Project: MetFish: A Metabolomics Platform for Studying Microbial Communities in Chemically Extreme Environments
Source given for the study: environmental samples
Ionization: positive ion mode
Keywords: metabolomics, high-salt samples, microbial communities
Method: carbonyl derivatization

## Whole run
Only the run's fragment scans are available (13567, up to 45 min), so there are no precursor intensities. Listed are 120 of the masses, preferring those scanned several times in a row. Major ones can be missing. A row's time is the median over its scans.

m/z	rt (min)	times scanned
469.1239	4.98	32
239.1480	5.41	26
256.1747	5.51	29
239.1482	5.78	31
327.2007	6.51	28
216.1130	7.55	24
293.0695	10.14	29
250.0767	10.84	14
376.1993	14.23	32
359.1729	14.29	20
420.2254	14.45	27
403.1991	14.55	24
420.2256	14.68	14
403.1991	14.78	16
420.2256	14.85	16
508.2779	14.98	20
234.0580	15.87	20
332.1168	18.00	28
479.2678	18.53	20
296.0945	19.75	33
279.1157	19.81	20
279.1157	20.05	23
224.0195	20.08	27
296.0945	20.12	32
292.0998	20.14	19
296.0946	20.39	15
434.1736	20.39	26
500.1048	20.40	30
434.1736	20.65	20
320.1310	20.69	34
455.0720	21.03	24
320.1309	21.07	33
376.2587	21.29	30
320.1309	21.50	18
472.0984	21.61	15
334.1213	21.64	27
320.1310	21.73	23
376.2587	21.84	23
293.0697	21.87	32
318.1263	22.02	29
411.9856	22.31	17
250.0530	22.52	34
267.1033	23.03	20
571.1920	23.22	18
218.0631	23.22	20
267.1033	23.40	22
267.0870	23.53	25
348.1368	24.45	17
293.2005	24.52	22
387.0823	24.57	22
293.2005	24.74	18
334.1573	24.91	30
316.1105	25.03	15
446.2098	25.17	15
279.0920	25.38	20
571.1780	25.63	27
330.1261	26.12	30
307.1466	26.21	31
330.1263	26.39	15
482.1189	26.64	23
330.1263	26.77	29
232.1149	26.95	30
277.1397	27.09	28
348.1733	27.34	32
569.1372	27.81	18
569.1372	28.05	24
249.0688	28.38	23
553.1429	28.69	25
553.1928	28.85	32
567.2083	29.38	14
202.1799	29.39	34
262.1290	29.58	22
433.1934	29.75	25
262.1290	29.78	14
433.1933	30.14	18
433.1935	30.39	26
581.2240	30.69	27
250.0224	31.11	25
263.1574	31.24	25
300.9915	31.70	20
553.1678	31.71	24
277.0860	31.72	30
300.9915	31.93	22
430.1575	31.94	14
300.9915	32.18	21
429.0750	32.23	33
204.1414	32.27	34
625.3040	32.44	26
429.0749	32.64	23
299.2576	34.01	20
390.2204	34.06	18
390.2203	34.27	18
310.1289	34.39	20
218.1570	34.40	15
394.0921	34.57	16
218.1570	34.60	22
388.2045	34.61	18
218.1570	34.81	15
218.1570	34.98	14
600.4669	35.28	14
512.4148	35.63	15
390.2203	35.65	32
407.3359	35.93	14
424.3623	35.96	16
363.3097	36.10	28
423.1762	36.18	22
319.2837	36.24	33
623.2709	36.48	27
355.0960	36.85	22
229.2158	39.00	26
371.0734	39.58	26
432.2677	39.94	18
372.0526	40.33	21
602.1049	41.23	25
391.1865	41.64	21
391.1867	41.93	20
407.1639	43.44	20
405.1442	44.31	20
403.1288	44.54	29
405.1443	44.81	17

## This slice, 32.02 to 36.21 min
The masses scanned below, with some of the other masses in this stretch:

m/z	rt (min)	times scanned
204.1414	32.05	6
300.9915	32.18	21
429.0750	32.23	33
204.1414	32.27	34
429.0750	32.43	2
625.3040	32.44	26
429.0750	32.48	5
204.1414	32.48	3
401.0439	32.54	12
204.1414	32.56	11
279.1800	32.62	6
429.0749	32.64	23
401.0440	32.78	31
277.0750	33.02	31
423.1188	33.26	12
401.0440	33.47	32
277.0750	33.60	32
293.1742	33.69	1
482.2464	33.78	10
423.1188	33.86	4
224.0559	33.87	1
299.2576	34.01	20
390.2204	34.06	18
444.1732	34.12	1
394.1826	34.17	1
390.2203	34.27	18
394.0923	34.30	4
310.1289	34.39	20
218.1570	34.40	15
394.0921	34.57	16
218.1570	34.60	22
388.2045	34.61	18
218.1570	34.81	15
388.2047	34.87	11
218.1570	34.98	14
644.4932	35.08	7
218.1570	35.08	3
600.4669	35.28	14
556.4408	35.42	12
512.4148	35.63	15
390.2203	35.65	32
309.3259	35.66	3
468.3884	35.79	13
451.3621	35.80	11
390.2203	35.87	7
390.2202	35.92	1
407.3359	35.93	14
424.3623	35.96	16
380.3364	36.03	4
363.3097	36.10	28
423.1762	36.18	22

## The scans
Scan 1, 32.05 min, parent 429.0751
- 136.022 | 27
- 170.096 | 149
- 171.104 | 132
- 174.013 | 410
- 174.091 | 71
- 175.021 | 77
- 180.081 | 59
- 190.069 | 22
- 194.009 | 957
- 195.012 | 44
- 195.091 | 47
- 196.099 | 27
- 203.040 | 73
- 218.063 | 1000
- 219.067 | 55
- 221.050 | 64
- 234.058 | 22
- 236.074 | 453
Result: Best ion formula, uncertain: C21H21N2O2S3+. (p = 0.60).
Ranked candidates for C21H20N2O2S3 [M+H]+:
  CC(Sc1nc2ccccc2s1)S(=O)(=O)c1cccc2c(N(C)C)cccc12 (in silico): 14%
  something else: 86%
Annotated peaks:
  170.096 = C12H12N+
  175.021 = C10H7OS+
  180.081 = C13H10N+
  194.009 = C9H8NS2+
  195.091 = C13H11N2+
  218.063 = C12H12NOS+
  236.074 = C12H14NO2S+ loss of C9H7NS2

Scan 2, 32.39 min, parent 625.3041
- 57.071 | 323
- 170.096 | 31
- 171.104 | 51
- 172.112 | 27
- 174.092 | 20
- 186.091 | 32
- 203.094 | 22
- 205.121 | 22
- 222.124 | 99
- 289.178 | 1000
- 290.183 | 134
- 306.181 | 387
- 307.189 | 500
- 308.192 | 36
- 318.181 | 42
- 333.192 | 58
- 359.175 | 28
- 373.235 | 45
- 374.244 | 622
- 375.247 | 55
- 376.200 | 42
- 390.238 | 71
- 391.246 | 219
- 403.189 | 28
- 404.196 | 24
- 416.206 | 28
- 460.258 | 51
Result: Best ion formula, uncertain: C33H45N4O6S+. (p = 0.76).
Annotated peaks:
  57.071 = C4H9+
  222.124 = C11H16N3O2+
  306.181 = C16H24N3O3+
  318.181 = C17H24N3O3+
  374.244 = C21H32N3O3+
  390.238 = C21H32N3O4+

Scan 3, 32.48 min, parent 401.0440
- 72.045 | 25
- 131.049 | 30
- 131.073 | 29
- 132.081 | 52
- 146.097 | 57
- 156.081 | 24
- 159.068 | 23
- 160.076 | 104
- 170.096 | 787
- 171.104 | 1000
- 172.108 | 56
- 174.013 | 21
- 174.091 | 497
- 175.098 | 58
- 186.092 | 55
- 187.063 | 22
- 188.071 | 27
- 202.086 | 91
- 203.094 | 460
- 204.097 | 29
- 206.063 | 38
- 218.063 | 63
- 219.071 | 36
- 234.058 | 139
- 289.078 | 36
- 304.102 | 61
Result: Likely formula C19H16N2O2S3 ([M+H]+, ion C19H17N2O2S3+). (p = 0.88).
Annotated peaks:
  132.081 = C9H10N+
  146.097 = C10H12N+
  160.076 = C10H10NO+
  170.096 = C12H12N+
  186.092 = C12H12NO+
  202.086 = C12H12NO2+ loss of C7H5NS3
  218.063 = C12H12NOS+ loss of C7H5NOS2
  234.058 = C12H12NO2S+ loss of C7H5NS2

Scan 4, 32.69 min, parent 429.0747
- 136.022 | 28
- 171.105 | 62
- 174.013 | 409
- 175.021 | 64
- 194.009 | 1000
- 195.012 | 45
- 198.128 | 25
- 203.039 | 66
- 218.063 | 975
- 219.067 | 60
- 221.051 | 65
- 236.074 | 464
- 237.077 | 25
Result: Best ion formula, uncertain: C21H21N2O2S3+. (p = 0.60).
Ranked candidates for C21H20N2O2S3 [M+H]+:
  CC(Sc1nc2ccccc2s1)S(=O)(=O)c1cccc2c(N(C)C)cccc12 (in silico): 14%
  something else: 86%
Annotated peaks:
  175.021 = C10H7OS+
  194.009 = C9H8NS2+
  218.063 = C12H12NOS+
  236.074 = C12H14NO2S+ loss of C9H7NS2

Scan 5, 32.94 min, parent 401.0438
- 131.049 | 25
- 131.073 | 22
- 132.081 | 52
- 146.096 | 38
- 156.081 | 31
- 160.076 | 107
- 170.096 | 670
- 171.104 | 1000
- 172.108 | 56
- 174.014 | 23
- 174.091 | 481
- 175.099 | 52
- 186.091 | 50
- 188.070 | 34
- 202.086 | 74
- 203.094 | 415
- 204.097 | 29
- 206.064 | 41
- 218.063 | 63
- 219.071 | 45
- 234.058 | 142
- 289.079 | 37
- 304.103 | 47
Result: Likely formula C19H16N2O2S3 ([M+H]+, ion C19H17N2O2S3+). (p = 0.88).
Annotated peaks:
  132.081 = C9H10N+
  160.076 = C10H10NO+
  170.096 = C12H12N+
  186.091 = C12H12NO+
  202.086 = C12H12NO2+ loss of C7H5NS3
  206.064 = C11H12NOS+ loss of C8H5NOS2
  218.063 = C12H12NOS+ loss of C7H5NOS2
  234.058 = C12H12NO2S+ loss of C7H5NS2

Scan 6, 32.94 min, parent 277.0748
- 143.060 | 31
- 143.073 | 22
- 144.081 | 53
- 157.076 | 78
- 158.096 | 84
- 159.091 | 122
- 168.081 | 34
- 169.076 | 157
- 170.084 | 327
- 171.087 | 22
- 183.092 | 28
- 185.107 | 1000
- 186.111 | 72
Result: Reads as calcium adduct ion (CaC14H13N4+). (p = 0.53)

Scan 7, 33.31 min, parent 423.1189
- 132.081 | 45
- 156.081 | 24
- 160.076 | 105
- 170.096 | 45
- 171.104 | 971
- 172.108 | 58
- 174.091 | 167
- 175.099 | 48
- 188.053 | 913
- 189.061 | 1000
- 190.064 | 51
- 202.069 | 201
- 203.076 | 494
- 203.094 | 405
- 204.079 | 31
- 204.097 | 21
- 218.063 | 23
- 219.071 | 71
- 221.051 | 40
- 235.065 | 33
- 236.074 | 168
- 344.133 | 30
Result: Likely formula C23H22N2O2S2 ([M+H]+, ion C23H23N2O2S2+). (p = 0.76).
Annotated peaks:
  132.081 = C9H10N+
  160.076 = C10H10NO+
  170.096 = C12H12N+
  188.053 = C11H10NS+
  202.069 = C12H12NS+

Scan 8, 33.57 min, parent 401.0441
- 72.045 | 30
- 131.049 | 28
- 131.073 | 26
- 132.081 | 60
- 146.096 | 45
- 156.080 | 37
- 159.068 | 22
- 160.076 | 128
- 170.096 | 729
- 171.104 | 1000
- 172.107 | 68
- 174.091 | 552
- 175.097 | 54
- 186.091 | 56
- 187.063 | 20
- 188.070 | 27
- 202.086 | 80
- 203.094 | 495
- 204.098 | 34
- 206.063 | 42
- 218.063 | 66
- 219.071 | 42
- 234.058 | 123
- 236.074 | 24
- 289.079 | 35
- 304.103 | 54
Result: Likely formula C19H16N2O2S3 ([M+H]+, ion C19H17N2O2S3+). (p = 0.88).
Annotated peaks:
  132.081 = C9H10N+
  146.096 = C10H12N+
  160.076 = C10H10NO+
  170.096 = C12H12N+
  186.091 = C12H12NO+
  202.086 = C12H12NO2+ loss of C7H5NS3
  206.063 = C11H12NOS+ loss of C8H5NOS2
  234.058 = C12H12NO2S+ loss of C7H5NS2

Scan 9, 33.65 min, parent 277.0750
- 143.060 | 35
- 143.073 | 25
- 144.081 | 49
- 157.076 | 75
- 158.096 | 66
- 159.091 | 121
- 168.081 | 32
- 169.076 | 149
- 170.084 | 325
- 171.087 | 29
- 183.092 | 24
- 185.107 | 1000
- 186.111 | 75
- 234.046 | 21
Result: Reads as calcium adduct ion (CaC14H13N4+). (p = 0.53)

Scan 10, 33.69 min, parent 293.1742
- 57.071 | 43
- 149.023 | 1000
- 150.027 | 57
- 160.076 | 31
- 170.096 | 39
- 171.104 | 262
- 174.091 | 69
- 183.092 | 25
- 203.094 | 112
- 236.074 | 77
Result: Likely formula C17H24O4 ([M+H]+, ion C17H25O4+). This scan alone may not settle the call. (p = 0.92).
Ranked candidates for C17H24O4 [M+H]+:
  4-O-(2-ethylhexyl) 1-O-methyl benzene-1,4-dicarboxylate, CCCCC(CC)COC(=O)c1ccc(C(=O)OC)cc1: 38%
  1-O-methyl 4-O-octyl benzene-1,4-dicarboxylate, CCCCCCCCOC(=O)c1ccc(C(=O)OC)cc1: 16%
  something else: 46%
Annotated peaks:
  57.071 = C4H9+
  149.023 = C8H5O3+ loss of C9H20O

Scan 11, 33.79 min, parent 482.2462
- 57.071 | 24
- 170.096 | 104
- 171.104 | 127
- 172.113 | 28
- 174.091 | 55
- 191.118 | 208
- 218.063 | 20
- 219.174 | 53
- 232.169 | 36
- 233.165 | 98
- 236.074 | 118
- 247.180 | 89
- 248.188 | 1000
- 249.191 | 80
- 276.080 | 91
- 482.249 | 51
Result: Likely formula C27H35N3O3S ([M+H]+, ion C27H36N3O3S+). (p = 0.91). Likely class: Naphthalenes.
Ranked candidates for C27H35N3O3S [M+H]+:
  CN(C)c1cccc2c(S(=O)(=O)NN=Cc3cc(C(C)(C)C)c(O)c(C(C)(C)C)c3)cccc12 (in silico): 19%
  something else: 81%
Annotated peaks:
  170.096 = C12H12N+
  191.118 = C11H15N2O+
  219.174 = C15H23O+
  233.165 = C14H21N2O+
  247.180 = C15H23N2O+
  482.249 = C27H36N3O3S+ (precursor)

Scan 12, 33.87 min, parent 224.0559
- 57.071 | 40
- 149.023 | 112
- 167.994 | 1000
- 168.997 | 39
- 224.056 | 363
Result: Likely formula C11H13NS2 ([M+H]+, ion C11H14NS2+). (p = 0.83).
Ranked candidates for C11H13NS2 [M+H]+:
  Butylcaptax, CCCCSc1nc2ccccc2s1: 15%
  2-tert-butylsulfanyl-1,3-benzothiazole, CC(C)(C)Sc1nc2ccccc2s1: 7%
  2-(2-methylpropylsulfanyl)-1,3-benzothiazole, CC(C)CSc1nc2ccccc2s1: 6%
  something else: 72%
Annotated peaks:
  57.071 = C4H9+ loss of C7H5NS2
  167.994 = C7H6NS2+ loss of C4H8
  224.056 = C11H14NS2+ (precursor)

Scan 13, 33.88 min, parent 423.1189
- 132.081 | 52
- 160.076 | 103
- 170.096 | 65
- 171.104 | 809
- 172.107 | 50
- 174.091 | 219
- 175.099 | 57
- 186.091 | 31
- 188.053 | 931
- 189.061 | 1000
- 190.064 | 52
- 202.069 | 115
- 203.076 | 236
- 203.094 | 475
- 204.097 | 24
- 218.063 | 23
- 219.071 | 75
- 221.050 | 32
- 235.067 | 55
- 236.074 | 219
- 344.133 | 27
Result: Likely formula C23H22N2O2S2 ([M+H]+, ion C23H23N2O2S2+). (p = 0.76).
Annotated peaks:
  132.081 = C9H10N+
  160.076 = C10H10NO+
  170.096 = C12H12N+
  188.053 = C11H10NS+
  202.069 = C12H12NS+

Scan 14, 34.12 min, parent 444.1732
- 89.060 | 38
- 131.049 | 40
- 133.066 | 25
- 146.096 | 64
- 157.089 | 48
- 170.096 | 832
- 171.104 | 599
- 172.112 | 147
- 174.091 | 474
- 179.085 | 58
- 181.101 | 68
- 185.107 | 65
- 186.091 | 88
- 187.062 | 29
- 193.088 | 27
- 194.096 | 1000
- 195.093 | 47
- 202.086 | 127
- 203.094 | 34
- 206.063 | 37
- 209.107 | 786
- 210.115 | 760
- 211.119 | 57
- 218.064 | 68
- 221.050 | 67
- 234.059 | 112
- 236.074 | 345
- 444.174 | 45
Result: Likely formula C26H25N3O2S ([M+H]+, ion C26H26N3O2S+). (p = 0.99). Likely class: Naphthalenes.
Annotated peaks:
  146.096 = C10H12N+
  170.096 = C12H12N+
  172.112 = C12H14N+
  185.107 = C12H13N2+
  186.091 = C12H12NO+
  195.093 = C13H11N2+
  202.086 = C12H12NO2+
  209.107 = C14H13N2+
  218.064 = C12H12NOS+
  234.059 = C12H12NO2S+
  444.174 = C26H26N3O2S+ (precursor)

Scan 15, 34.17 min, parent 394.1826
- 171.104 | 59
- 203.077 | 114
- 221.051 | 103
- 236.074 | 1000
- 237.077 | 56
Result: Tentative formulas, best first: C24H28NO2S+ 0.34.

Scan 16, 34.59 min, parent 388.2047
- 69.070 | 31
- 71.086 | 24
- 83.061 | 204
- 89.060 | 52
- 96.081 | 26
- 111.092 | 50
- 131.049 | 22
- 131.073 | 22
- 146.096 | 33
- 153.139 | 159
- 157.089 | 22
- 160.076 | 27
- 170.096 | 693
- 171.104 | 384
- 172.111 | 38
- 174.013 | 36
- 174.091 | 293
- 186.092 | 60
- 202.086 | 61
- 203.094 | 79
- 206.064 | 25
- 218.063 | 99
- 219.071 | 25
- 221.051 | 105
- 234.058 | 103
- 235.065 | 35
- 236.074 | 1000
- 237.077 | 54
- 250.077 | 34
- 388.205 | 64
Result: Likely formula C21H29N3O2S ([M+H]+, ion C21H30N3O2S+). (p = 0.91).
Annotated peaks:
  83.061 = C4H7N2+
  111.092 = C6H11N2+
  153.139 = C9H17N2+
  170.096 = C12H12N+
  186.092 = C12H12NO+
  202.086 = C12H12NO2+ loss of C9H18N2S
  218.063 = C12H12NOS+ loss of C9H18N2O
  234.058 = C12H12NO2S+ loss of C9H18N2
  236.074 = C12H14NO2S+ loss of C9H16N2
  388.205 = C21H30N3O2S+ (precursor)

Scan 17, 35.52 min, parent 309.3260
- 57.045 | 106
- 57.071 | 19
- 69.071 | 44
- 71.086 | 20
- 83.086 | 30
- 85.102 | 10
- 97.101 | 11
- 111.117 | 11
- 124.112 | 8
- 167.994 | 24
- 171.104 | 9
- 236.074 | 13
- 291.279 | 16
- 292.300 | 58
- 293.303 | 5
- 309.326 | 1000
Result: Likely formula C20H40N2 ([M+H]+, ion C20H41N2+). (p = 0.95).
Annotated peaks:
  57.045 = C2H5N2+
  57.071 = C4H9+
  69.071 = C5H9+
  71.086 = C5H11+
  83.086 = C6H11+
  85.102 = C6H13+
  97.101 = C7H13+
  111.117 = C8H15+ loss of C12H26N2
  124.112 = C8H14N+ loss of C12H27N
  292.300 = C20H38N+ loss of NH3
  309.326 = C20H41N2+ (precursor)

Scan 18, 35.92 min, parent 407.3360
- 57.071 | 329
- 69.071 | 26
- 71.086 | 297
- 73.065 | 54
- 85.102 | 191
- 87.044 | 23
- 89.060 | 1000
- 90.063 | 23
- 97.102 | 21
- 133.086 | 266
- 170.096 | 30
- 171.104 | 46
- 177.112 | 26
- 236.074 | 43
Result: C22H46O6, seen as [M+H]+. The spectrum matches Laureth-5, CCCCCCCCCCCCOCCOCCOCCOCCOCCO (MSI level 2). Chain, branch and double-bond positions are not determined.
Annotated peaks:
  57.071 = C4H9+
  69.071 = C5H9+
  71.086 = C5H11+
  73.065 = C4H9O+
  85.102 = C6H13+
  87.044 = C4H7O2+
  97.102 = C7H13+

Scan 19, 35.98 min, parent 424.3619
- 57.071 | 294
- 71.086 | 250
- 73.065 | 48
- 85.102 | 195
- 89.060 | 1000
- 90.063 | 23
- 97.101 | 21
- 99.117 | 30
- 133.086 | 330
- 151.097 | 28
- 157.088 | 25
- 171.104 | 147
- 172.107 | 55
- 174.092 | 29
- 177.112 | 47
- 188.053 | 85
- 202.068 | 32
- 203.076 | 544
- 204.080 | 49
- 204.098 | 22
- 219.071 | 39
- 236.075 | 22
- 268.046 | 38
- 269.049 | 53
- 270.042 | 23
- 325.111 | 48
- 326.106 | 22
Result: Elutes with scan 18, and together they fit one molecule, C22H46O6, as [M+H]+ there and [M+NH4]+ here. Likely Laureth-5, CCCCCCCCCCCCOCCOCCOCCOCCOCCO or a close isomer (C22H46O6, [M+NH4]+). (p = 0.78). Likely class: Organooxygen compounds.
Ranked candidates for C22H46O6 [M+NH4]+:
  Laureth-5, CCCCCCCCCCCCOCCOCCOCCOCCOCCO: 14%
  CCCCCCCCC(C)CCOCCOCCOCCOCCOCCO: 3%
  something else: 83%
Annotated peaks:
  57.071 = C4H9+
  71.086 = C5H11+
  73.065 = C4H9O+
  85.102 = C6H13+

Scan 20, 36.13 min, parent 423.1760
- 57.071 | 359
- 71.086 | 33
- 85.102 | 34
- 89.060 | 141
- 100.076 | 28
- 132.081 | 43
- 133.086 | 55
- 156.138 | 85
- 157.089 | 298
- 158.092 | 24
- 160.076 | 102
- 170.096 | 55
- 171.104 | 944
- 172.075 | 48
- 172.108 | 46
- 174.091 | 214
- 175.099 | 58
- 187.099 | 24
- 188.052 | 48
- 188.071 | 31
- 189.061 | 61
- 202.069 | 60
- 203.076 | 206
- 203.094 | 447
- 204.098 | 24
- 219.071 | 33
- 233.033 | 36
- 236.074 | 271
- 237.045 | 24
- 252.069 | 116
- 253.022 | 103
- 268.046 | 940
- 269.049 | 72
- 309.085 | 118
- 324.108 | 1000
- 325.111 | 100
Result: By mass alone: 89.060 C4H9O2+, 57.071 C4H9+.

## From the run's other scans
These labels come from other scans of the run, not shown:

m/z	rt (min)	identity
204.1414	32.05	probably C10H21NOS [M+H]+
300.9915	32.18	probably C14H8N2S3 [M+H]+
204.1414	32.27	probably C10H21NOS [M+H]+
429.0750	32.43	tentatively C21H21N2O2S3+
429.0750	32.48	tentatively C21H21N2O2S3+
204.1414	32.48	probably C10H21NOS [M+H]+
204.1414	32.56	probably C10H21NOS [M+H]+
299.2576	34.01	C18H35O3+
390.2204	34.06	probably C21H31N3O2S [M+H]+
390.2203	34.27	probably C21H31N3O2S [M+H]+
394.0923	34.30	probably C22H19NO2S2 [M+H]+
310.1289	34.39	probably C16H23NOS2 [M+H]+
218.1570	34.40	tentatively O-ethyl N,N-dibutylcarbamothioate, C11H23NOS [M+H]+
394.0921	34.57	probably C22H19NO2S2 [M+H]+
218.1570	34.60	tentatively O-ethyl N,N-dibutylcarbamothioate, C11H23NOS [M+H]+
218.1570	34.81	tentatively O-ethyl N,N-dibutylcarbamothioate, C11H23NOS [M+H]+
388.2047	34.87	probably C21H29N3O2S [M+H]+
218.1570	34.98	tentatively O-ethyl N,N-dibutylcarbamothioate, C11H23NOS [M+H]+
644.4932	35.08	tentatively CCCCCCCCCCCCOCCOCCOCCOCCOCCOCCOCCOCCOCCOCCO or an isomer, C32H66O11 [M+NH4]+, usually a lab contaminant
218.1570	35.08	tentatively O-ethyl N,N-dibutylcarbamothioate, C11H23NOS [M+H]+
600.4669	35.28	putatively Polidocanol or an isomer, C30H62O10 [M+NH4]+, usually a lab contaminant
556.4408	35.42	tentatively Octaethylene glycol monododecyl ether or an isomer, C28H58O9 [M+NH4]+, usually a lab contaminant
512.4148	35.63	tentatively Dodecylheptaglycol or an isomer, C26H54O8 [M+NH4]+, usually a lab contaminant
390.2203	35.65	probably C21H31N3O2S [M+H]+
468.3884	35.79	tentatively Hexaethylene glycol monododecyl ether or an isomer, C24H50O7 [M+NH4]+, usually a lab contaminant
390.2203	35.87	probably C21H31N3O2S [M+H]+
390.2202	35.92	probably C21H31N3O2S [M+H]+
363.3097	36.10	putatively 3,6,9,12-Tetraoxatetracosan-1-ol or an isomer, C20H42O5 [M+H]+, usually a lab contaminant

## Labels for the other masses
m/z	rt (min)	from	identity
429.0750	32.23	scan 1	tentatively C21H21N2O2S3+
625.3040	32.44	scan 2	tentatively C33H45N4O6S+
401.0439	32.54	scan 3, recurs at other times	probably C19H16N2O2S3 [M+H]+ (perhaps background, or a peak's tail)
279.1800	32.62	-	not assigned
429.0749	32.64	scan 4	tentatively C21H21N2O2S3+
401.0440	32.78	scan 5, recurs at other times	probably C19H16N2O2S3 [M+H]+ (perhaps background, or a peak's tail)
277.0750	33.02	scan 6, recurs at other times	probably a calcium adduct ion (perhaps background, or a peak's tail)
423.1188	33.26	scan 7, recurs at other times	probably C23H22N2O2S2 [M+H]+ (perhaps background, or a peak's tail)
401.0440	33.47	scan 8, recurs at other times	probably C19H16N2O2S3 [M+H]+ (perhaps background, or a peak's tail)
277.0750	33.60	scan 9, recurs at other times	probably a calcium adduct ion (perhaps background, or a peak's tail)
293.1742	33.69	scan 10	probably C17H24O4 [M+H]+
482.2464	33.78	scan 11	probably C27H35N3O3S [M+H]+
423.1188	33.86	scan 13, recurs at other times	probably C23H22N2O2S2 [M+H]+ (perhaps background, or a peak's tail)
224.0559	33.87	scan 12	probably C11H13NS2 [M+H]+
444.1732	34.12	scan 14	probably C26H25N3O2S [M+H]+
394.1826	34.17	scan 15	not assigned
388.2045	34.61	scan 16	probably C21H29N3O2S [M+H]+
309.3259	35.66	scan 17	probably C20H40N2 [M+H]+
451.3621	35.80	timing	probably [M+H]+ of the molecule that gives 468.3884 (tentatively Hexaethylene glycol monododecyl ether or an isomer), usually a lab contaminant
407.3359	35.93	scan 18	putatively Laureth-5 or an isomer, C22H46O6 [M+H]+, usually a lab contaminant
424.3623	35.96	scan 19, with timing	probably [M+NH4]+ of the molecule that gives 407.3359 (putatively Laureth-5 or an isomer), usually a lab contaminant
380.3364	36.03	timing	probably [M+NH4]+ of the molecule that gives 363.3097 (putatively 3,6,9,12-Tetraoxatetracosan-1-ol or an isomer), usually a lab contaminant
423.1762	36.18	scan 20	not assigned

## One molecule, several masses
- At 35.79 min, 2 masses probably come from one molecule, tentatively Hexaethylene glycol monododecyl ether or an isomer (C24H50O7), usually a lab contaminant: 468.3884 [M+NH4]+ and 451.3621 [M+H]+.
- At 35.93 min, 2 masses probably come from one molecule, putatively Laureth-5 or an isomer (C22H46O6), usually a lab contaminant: 407.3359 [M+H]+ and 424.3623 [M+NH4]+.
- At 36.10 min, 2 masses probably come from one molecule, putatively 3,6,9,12-Tetraoxatetracosan-1-ol or an isomer (C20H42O5), usually a lab contaminant: 363.3097 [M+H]+ and 380.3364 [M+NH4]+.